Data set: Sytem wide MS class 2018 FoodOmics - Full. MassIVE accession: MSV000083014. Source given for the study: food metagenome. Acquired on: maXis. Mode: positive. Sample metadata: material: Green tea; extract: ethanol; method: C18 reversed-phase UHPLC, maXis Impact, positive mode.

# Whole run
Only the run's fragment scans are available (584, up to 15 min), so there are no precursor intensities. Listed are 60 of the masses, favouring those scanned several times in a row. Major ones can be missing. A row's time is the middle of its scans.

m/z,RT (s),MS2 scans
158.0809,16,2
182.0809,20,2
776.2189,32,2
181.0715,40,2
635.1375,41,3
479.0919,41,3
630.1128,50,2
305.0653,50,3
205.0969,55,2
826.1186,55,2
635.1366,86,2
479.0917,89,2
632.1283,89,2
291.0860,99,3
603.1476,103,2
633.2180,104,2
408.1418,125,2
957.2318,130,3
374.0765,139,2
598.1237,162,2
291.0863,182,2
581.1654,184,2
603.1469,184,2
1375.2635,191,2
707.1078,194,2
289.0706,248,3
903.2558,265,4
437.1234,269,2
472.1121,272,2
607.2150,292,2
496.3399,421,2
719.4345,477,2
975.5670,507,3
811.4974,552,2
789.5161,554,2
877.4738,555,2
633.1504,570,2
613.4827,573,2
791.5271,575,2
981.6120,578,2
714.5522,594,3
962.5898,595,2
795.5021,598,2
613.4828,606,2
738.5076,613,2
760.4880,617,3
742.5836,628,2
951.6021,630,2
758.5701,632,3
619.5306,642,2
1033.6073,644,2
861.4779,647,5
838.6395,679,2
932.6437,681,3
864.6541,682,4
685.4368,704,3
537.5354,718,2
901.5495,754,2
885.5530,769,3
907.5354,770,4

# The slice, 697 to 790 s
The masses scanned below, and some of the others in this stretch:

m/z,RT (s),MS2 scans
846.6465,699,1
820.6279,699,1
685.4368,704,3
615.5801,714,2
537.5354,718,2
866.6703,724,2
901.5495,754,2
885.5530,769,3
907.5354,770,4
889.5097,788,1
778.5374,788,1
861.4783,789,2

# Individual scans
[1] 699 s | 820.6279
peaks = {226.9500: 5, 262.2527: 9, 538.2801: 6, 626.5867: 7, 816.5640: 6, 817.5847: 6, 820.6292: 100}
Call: Tentative composition C46H87NNaO9+. This scan alone may not settle the call.

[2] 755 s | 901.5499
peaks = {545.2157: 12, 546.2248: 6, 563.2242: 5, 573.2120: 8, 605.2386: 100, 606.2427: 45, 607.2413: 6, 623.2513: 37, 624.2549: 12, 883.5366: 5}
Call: Tentatively C=Cc1c(C)c2cc3nc(c4c5[nH]c(cc6nc(cc1[nH]2)C(C=O)=C6CC)c(C)c5C(=O)C4(O)C(=O)OC)C(CCC(=O)OCC=C(C)CCCC(C)CCCC(C)CCCC(C)C)C3C or a related isomer (C55H72N4O7, [M+H]+). (p = 0.52) Class: Tetrapyrroles and derivatives.

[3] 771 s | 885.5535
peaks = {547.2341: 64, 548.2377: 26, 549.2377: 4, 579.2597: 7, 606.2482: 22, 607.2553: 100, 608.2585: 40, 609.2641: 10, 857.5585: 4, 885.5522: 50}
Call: Ion C55H73N4O6+, likely [M+H]+ of C55H72N4O6; structure open. (p = 0.90) Class: Tetrapyrroles and derivatives.

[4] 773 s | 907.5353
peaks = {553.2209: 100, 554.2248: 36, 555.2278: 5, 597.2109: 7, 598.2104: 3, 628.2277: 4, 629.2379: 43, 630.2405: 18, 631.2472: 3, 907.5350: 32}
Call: Appears at about the same time as scan 3, and together they fit one molecule, C55H72N4O6, as [M+H]+ there and [M+Na]+ here. The ion is then C55H72N4NaO6+.
Possible structures for C55H72N4O6 [M+Na]+ (probability):
  Pheophytin-b, C=Cc1c(C)c2cc3nc(c4c5[nH]c(cc6nc(cc1[nH]2)C(C=O)=C6CC)c(C)c5C(=O)C4C(=O)OC)C(CCC(=O)OCC=C(C)CCCC(C)CCCC(C)CCCC(C)C)C3C (13%)
  none of these (87%)

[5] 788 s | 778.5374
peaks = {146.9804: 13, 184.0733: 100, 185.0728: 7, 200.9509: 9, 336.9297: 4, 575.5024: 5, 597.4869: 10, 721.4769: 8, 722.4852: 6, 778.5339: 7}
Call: Assigned ions: 597.4869 C39H65O4+, 184.0733 C5H15NO4P+. Ion C44H77NO8P+, likely [M+H]+ of C44H76NO8P; structure open. (p = 0.89) Class: Glycerophospholipids.

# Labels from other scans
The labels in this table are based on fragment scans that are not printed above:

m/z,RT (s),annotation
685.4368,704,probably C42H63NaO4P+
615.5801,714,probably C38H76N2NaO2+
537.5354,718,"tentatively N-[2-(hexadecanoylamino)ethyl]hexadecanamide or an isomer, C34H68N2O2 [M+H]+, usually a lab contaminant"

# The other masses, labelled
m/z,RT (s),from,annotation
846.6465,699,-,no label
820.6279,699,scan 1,tentatively C46H87NNaO9+
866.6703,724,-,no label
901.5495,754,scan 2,"tentatively C=Cc1c(C)c2cc3nc(c4c5[nH]c(cc6nc(cc1[nH]2)C(C=O)=C6CC)c(C)c5C(=O)C4(O)C(=O)OC)C(CCC(=O)OCC=C(C)CCCC(C)CCCC(C)CCCC(C)C)C3C or an isomer, C55H72N4O7 [M+H]+"
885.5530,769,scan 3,probably C55H72N4O6 [M+H]+
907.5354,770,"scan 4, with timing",probably [M+Na]+ of the molecule that gives 885.5530 (C55H72N4O6)
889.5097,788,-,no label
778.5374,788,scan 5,probably C44H76NO8P [M+H]+
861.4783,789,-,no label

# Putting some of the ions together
- At 769 s, 2 masses probably come from one molecule, C55H72N4O6: 885.5530 [M+H]+ and 907.5354 [M+Na]+.